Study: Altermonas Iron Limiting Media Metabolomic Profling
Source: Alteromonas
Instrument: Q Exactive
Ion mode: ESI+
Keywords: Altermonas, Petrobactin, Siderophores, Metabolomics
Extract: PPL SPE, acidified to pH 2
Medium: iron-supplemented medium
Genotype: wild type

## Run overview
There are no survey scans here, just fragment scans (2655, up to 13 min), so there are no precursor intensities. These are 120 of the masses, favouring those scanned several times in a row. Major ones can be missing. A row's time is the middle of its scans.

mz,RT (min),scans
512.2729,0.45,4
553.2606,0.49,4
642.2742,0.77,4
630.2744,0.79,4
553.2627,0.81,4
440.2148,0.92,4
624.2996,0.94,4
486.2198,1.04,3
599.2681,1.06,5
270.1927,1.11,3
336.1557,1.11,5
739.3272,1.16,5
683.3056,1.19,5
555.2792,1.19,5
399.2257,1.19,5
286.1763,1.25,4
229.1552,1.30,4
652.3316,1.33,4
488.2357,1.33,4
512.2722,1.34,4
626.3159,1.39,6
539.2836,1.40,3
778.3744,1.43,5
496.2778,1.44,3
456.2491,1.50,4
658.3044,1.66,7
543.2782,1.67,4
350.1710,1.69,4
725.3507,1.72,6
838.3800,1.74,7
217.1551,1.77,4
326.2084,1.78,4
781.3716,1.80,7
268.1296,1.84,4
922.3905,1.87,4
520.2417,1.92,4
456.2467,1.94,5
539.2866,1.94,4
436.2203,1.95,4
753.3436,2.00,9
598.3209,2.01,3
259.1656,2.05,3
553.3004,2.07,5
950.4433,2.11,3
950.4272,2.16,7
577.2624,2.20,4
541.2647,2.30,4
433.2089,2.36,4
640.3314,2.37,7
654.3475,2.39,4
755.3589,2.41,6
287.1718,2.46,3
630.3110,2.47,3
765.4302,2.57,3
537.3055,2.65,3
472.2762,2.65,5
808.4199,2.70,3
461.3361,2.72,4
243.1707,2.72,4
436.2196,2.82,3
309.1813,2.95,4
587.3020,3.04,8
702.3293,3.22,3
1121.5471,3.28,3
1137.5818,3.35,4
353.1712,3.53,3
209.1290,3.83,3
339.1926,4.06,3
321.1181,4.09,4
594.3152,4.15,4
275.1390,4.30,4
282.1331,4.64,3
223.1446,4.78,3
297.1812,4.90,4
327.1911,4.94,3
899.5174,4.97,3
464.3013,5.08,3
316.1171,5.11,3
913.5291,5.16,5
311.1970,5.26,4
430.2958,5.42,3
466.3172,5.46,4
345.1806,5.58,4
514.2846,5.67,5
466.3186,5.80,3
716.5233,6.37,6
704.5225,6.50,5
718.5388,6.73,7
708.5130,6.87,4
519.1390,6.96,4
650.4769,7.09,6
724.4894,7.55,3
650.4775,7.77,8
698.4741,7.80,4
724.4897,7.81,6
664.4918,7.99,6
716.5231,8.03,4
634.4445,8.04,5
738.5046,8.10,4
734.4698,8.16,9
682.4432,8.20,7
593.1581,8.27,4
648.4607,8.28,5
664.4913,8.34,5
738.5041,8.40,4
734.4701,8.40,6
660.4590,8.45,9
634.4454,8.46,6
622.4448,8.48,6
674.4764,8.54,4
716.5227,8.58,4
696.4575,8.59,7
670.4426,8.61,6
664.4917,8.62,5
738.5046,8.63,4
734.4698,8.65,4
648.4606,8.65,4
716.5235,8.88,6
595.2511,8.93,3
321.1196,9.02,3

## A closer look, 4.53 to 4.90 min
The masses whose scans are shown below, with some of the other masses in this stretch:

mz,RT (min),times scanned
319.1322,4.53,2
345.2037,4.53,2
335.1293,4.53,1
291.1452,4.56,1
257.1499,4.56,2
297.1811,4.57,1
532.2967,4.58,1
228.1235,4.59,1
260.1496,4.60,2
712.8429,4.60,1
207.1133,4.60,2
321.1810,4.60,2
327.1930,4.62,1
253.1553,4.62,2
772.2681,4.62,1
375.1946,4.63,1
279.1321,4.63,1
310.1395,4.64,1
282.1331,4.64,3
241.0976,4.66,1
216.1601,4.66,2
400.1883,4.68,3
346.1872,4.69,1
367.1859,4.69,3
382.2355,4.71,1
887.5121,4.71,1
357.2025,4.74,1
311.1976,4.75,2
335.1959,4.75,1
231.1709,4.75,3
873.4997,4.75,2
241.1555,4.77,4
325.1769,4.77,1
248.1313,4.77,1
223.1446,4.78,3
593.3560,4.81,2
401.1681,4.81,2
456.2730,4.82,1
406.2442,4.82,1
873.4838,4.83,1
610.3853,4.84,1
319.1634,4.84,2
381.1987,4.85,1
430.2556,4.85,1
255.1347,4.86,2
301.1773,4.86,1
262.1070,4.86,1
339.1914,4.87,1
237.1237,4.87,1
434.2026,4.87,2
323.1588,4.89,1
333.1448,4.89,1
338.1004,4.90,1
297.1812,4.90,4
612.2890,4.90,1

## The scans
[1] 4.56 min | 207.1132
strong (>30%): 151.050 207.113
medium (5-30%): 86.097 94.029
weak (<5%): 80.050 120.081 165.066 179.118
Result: Peaks explained: 151.050 C7H7N2O2+, 94.029 C5H4NO+, 86.097 C5H12N+. The ion is C11H15N2O2+.

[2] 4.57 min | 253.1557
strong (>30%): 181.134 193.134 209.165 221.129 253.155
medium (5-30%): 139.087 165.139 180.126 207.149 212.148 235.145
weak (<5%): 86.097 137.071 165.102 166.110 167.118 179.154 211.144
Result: Losses from the precursor: H2O to 235.145, CH4O to 221.129, CO2 to 209.165, C2H4O2 to 193.134. Ion formula probably C13H21N2O3+. This scan alone may not settle the call.

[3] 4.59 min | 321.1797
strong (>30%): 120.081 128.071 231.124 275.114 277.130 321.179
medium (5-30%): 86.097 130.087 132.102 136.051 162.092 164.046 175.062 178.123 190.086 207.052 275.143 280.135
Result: Fragments with one fitting formula: 132.102 C6H14NO2+, 130.087 C6H12NO2+, 128.071 C6H10NO2+, 120.081 C8H10N+, 86.097 C5H12N+.

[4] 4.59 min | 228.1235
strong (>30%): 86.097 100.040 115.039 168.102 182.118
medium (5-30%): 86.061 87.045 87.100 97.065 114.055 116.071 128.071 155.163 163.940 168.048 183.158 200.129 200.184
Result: Fragment formulas: 100.040 C4H6NO2+, 86.097 C5H12N+. The ion is C11H18NO4+.

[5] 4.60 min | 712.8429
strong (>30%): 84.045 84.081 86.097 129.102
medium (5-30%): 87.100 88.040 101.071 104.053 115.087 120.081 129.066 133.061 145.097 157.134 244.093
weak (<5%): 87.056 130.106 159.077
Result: Fragments with one fitting formula: 129.102 C6H13N2O+, 120.081 C8H10N+, 86.097 C5H12N+, 84.081 C5H10N+, 84.045 C4H6NO+.

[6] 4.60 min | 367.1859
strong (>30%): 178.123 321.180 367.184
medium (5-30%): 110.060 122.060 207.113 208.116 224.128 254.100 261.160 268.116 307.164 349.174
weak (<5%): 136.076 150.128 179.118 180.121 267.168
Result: Losses from the precursor: CH2O2 to 321.180. Tentative formulas, best first: C18H27N2O6+, score 0.63. Top candidate: [M+H]+ of C18H26N2O6. If C18H27N2O6+: peaks explained: 321.180 C17H25N2O4+, 178.123 C11H16NO+, 122.060 C7H8NO+.

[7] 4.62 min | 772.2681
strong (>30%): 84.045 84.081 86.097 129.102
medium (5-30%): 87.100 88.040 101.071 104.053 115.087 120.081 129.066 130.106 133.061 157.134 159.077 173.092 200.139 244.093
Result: Fragments with one fitting formula: 129.102 C6H13N2O+, 120.081 C8H10N+, 86.097 C5H12N+, 84.081 C5H10N+, 84.045 C4H6NO+.

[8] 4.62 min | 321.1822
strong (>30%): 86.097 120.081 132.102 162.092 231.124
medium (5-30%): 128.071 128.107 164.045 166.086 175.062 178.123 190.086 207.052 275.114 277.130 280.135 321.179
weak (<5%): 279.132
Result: Assigned ions: 162.092 C10H12NO+, 132.102 C6H14NO2+, 120.081 C8H10N+, 86.097 C5H12N+. Tentatively CC(=O)NC(Cc1ccccc1)C(=O)NC(CC(C)C)C(=O)O or a related isomer (C17H24N2O4, [M+H]+).
Candidates for C17H24N2O4 [M+H]+, with the chance of each:
- CC(=O)NC(Cc1ccccc1)C(=O)NC(CC(C)C)C(=O)O: 0.13
- CC(=O)NC(CC(C)C)C(=O)NC(Cc1ccccc1)C(=O)O: 0.05
- none of these: 0.82

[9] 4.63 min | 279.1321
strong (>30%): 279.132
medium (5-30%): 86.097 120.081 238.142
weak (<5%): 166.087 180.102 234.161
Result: The ion is C12H20N2NaO4+. Another ion of the same compound would help confirm this.

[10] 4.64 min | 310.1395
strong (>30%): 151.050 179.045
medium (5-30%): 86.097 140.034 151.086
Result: Peaks explained: 179.045 C8H7N2O3+, 151.050 C7H7N2O2+, 140.034 C6H6NO3+, 86.097 C5H12N+. C14H20N3O5+; most likely C14H19N3O5 as [M+H]+. No structure assigned. Likely class: Carboxylic acids and derivatives.
Candidates for C14H19N3O5 [M+H]+, with the chance of each:
- CC(C)CC(NC(=O)CNC(=O)c1ncccc1O)C(=O)O (in silico): 0.17
- CC(C)CC(NC(=O)CNC(=O)c1cccc(=O)[nH]1)C(=O)O (in silico): 0.03
- none of these: 0.80

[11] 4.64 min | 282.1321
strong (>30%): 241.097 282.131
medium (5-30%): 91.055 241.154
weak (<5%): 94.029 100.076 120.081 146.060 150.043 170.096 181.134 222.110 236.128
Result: The ion is C12H21NNaO5+. Another ion of the same compound would help confirm this.

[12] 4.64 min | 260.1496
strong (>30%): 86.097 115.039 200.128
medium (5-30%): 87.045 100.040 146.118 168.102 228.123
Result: Assigned product ions: 200.128 C10H18NO3+, 115.039 C5H7O3+, 86.097 C5H12N+. C12H22NO5+; most likely C12H21NO5 as [M+H]+. No structure assigned. Likely class: Carboxylic acids and derivatives.
Candidates for C12H21NO5 [M+H]+, with the chance of each:
- CCC(C)C(NC(=O)CCC(=O)OC)C(=O)OC: 0.45
- none of these: 0.55

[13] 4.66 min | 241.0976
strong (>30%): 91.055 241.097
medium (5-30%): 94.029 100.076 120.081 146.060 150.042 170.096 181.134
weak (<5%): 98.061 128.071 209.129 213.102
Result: Assigned product ions: 170.096 C12H12N+, 120.081 C8H10N+, 94.029 C5H4NO+, 91.055 C7H7+. C14H13N2O2+; most likely C14H12N2O2 as [M+H]+. No structure assigned.
Candidates for C14H12N2O2 [M+H]+, with the chance of each:
- 3-benzyl-2,3-dihydropyrrolo[1,2-a]pyrazine-1,4-dione, O=C1NC(Cc2ccccc2)C(=O)n2cccc21 (in silico): 0.11
- none of these: 0.89

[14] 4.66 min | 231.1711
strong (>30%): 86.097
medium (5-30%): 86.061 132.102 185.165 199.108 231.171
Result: Assigned ions: 185.165 C10H21N2O+, 132.102 C6H14NO2+, 86.097 C5H12N+, 86.061 C4H8NO+. Tentatively H-Ile-Val-OH, CCC(C)C(N)C(=O)NC(C(=O)O)C(C)C or a related isomer (C11H22N2O3, [M+H]+).
Candidates for C11H22N2O3 [M+H]+, with the chance of each:
- H-Ile-Val-OH, CCC(C)C(N)C(=O)NC(C(=O)O)C(C)C: 0.25
- Leucylvaline, CC(C)CC(N)C(=O)NC(C(=O)O)C(C)C: 0.06
- none of these: 0.69

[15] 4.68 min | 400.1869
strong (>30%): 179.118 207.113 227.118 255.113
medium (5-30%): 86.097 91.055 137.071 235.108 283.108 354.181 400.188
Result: Ion formula probably C21H26N3O5+.

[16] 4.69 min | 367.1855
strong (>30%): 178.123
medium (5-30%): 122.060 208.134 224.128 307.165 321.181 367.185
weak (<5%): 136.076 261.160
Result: Losses from the precursor: CH2O2 to 321.181. Tentative formulas, best first: C18H27N2O6+, score 0.67. Top candidate: [M+H]+ of C18H26N2O6. If C18H27N2O6+: assigned ions: 321.181 C17H25N2O4+, 307.165 C16H23N2O4+, 224.128 C12H18NO3+, 208.134 C12H18NO2+, 178.123 C11H16NO+, 122.060 C7H8NO+.

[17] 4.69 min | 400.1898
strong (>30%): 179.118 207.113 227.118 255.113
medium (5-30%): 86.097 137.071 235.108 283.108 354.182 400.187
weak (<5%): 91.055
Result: Fragment formulas: 255.113 C15H15N2O2+, 227.118 C14H15N2O+, 207.113 C11H15N2O2+, 179.118 C10H15N2O+. Ion formula probably C21H26N3O5+.

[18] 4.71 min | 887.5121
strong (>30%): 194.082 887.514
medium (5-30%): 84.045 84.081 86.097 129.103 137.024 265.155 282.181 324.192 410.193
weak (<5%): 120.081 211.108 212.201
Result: Fragments with one fitting formula: 129.103 C6H13N2O+, 86.097 C5H12N+, 84.081 C5H10N+, 84.045 C4H6NO+.

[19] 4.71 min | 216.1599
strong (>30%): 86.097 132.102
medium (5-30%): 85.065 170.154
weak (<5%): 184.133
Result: Peaks explained: 170.154 C10H20NO+, 132.102 C6H14NO2+, 86.097 C5H12N+, 85.065 C5H9O+. C11H22NO3+; most likely C11H21NO3 as [M+H]+. No structure assigned. Likely class: Carboxylic acids and derivatives.
Candidates for C11H21NO3 [M+H]+, with the chance of each:
- 4-methyl-2-(3-methylbutanoylamino)pentanoic acid, CC(C)CC(=O)NC(CC(C)C)C(=O)O (in silico): 0.05
- 4-methyl-2-(2-methylbutanoylamino)pentanoic acid, CCC(C)C(=O)NC(CC(C)C)C(=O)O: 0.05
- none of these: 0.90

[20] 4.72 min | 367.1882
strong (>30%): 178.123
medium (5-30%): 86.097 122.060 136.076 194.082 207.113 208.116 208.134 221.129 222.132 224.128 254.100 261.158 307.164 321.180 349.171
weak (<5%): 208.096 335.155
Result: Fragments with one fitting formula: 136.076 C8H10NO+, 122.060 C7H8NO+, 86.097 C5H12N+. Tentative formulas, best first: C18H27N2O6+, score 0.20.

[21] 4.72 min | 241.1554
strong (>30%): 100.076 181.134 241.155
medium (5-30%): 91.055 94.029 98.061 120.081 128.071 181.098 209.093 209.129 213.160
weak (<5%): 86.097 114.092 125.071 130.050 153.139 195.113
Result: Losses from the precursor: CO to 213.160, CH4O to 209.129, C2H4O2 to 181.134. Assigned product ions: 209.129 C11H17N2O2+, 181.134 C10H17N2O+, 100.076 C5H10NO+, 91.055 C7H7+. C12H21N2O3+; most likely C12H20N2O3 as [M+H]+. No structure assigned.
Candidates for C12H20N2O3 [M+H]+, with the chance of each:
- Gallaecimonamide B, COC12CCCN1C(=O)C(CC(C)C)NC2=O: 0.21
- Methylcordysinin A, COC1CCC2C(=O)NC(CC(C)C)C(=O)N12: 0.13
- none of these: 0.66

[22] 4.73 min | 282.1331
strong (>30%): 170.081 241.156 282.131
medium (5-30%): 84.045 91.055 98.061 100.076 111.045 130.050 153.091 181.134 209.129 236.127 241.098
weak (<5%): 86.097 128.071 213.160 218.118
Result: Losses from the precursor: CH2O2 to 236.127, C5H7NO3 to 153.091. Fragments with one fitting formula: 170.081 C8H12NO3+, 130.050 C5H8NO3+, 111.045 C6H7O2+, 100.076 C5H10NO+, 84.045 C4H6NO+.

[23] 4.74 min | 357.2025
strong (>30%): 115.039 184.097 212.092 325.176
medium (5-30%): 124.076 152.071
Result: Losses from the precursor: CH4O to 325.176. Fragment formulas: 184.097 C9H14NO3+, 115.039 C5H7O3+. C17H29N2O6+; most likely C17H28N2O6 as [M+H]+. No structure assigned. Likely class: Carboxylic acids and derivatives.

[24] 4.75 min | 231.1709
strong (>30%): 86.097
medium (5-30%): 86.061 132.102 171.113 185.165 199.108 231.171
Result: Peaks explained: 86.097 C5H12N+, 86.061 C4H8NO+. Tentatively H-Ile-Val-OH, CCC(C)C(N)C(=O)NC(C(=O)O)C(C)C or a related isomer (C11H22N2O3, [M+H]+). Likely class: Carboxylic acids and derivatives.
Candidates for C11H22N2O3 [M+H]+, with the chance of each:
- H-Ile-Val-OH, CCC(C)C(N)C(=O)NC(C(=O)O)C(C)C: 0.25
- Leucylvaline, CC(C)CC(N)C(=O)NC(C(=O)O)C(C)C: 0.06
- none of these: 0.69

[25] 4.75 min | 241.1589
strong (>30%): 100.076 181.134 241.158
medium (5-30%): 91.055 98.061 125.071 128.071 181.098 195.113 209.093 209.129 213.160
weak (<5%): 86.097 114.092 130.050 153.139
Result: Fragments with one fitting formula: 91.055 C7H7+.

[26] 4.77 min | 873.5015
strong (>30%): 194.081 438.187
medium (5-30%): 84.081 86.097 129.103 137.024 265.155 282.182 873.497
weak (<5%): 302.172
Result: Fragments with one fitting formula: 129.103 C6H13N2O+, 86.097 C5H12N+, 84.081 C5H10N+.

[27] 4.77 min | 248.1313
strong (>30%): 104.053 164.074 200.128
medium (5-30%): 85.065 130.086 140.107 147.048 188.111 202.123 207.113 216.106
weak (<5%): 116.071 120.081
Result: Peaks explained: 200.128 C10H18NO3+, 164.074 C6H14NO2S+, 147.048 C6H11O2S+, 104.053 C4H10NS+. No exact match. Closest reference: Met-C5:0, CCCCC(=O)NC(CCSC)C(=O)O ([M+H]+ 234.1158), shifted by +14.0157 (+CH2). Likely C11H21NO3S, observed as [M+H]+. Probably one more CH2 (methylated form or homolog); the site is not known. The formula is firmer than the structure.

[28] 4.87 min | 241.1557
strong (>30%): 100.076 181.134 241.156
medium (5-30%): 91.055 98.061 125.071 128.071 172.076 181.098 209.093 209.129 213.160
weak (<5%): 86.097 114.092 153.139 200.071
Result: Losses from the precursor: CO to 213.160, CH4O to 209.129, C2H4O2 to 181.134. Assigned product ions: 181.134 C10H17N2O+, 100.076 C5H10NO+. C12H21N2O3+; most likely C12H20N2O3 as [M+H]+. No structure assigned. Likely class: Carboxylic acids and derivatives.
Candidates for C12H20N2O3 [M+H]+, with the chance of each:
- Gallaecimonamide B, COC12CCCN1C(=O)C(CC(C)C)NC2=O: 0.21
- Methylcordysinin A, COC1CCC2C(=O)NC(CC(C)C)C(=O)N12: 0.13
- none of these: 0.66

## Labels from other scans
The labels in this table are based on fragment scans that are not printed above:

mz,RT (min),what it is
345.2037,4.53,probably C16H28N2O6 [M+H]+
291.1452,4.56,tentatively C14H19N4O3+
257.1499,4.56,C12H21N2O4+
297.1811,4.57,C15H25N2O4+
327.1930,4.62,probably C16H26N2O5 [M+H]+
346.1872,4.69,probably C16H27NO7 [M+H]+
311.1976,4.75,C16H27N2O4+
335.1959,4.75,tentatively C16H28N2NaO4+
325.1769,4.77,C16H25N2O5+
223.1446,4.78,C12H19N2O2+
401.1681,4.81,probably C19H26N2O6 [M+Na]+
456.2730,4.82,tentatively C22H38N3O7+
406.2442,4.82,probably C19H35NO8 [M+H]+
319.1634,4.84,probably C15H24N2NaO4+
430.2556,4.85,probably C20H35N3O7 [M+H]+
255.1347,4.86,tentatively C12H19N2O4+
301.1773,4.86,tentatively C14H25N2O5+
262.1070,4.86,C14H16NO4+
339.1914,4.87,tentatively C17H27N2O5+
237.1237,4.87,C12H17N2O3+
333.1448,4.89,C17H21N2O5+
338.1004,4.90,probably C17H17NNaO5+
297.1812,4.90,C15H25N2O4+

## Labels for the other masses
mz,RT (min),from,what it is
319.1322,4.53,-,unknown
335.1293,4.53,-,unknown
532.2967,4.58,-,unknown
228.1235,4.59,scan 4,C11H18NO4+
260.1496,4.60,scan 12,probably C12H21NO5 [M+H]+
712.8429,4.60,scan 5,unknown
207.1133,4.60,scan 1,C11H15N2O2+
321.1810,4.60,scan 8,"tentatively CC(=O)NC(Cc1ccccc1)C(=O)NC(CC(C)C)C(=O)O or an isomer, C17H24N2O4 [M+H]+"
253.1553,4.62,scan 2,tentatively C13H21N2O3+
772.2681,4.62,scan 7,unknown
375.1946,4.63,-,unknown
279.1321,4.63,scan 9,probably C12H20N2NaO4+
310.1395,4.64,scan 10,probably C14H19N3O5 [M+H]+
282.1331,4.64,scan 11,probably C12H21NNaO5+
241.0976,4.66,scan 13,probably C14H12N2O2 [M+H]+
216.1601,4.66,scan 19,probably C11H21NO3 [M+H]+
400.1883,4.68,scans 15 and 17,tentatively C21H26N3O5+
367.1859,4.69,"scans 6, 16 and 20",unknown
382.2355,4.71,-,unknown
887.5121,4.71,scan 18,unknown
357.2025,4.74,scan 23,probably C17H28N2O6 [M+H]+
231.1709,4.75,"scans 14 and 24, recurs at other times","tentatively H-Ile-Val-OH or an isomer, C11H22N2O3 [M+H]+ (perhaps background, or a peak's tail)"
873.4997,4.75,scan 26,unknown
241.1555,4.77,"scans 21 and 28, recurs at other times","probably C12H20N2O3 [M+H]+ (perhaps background, or a peak's tail)"
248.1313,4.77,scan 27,probably C11H21NO3S [M+H]+
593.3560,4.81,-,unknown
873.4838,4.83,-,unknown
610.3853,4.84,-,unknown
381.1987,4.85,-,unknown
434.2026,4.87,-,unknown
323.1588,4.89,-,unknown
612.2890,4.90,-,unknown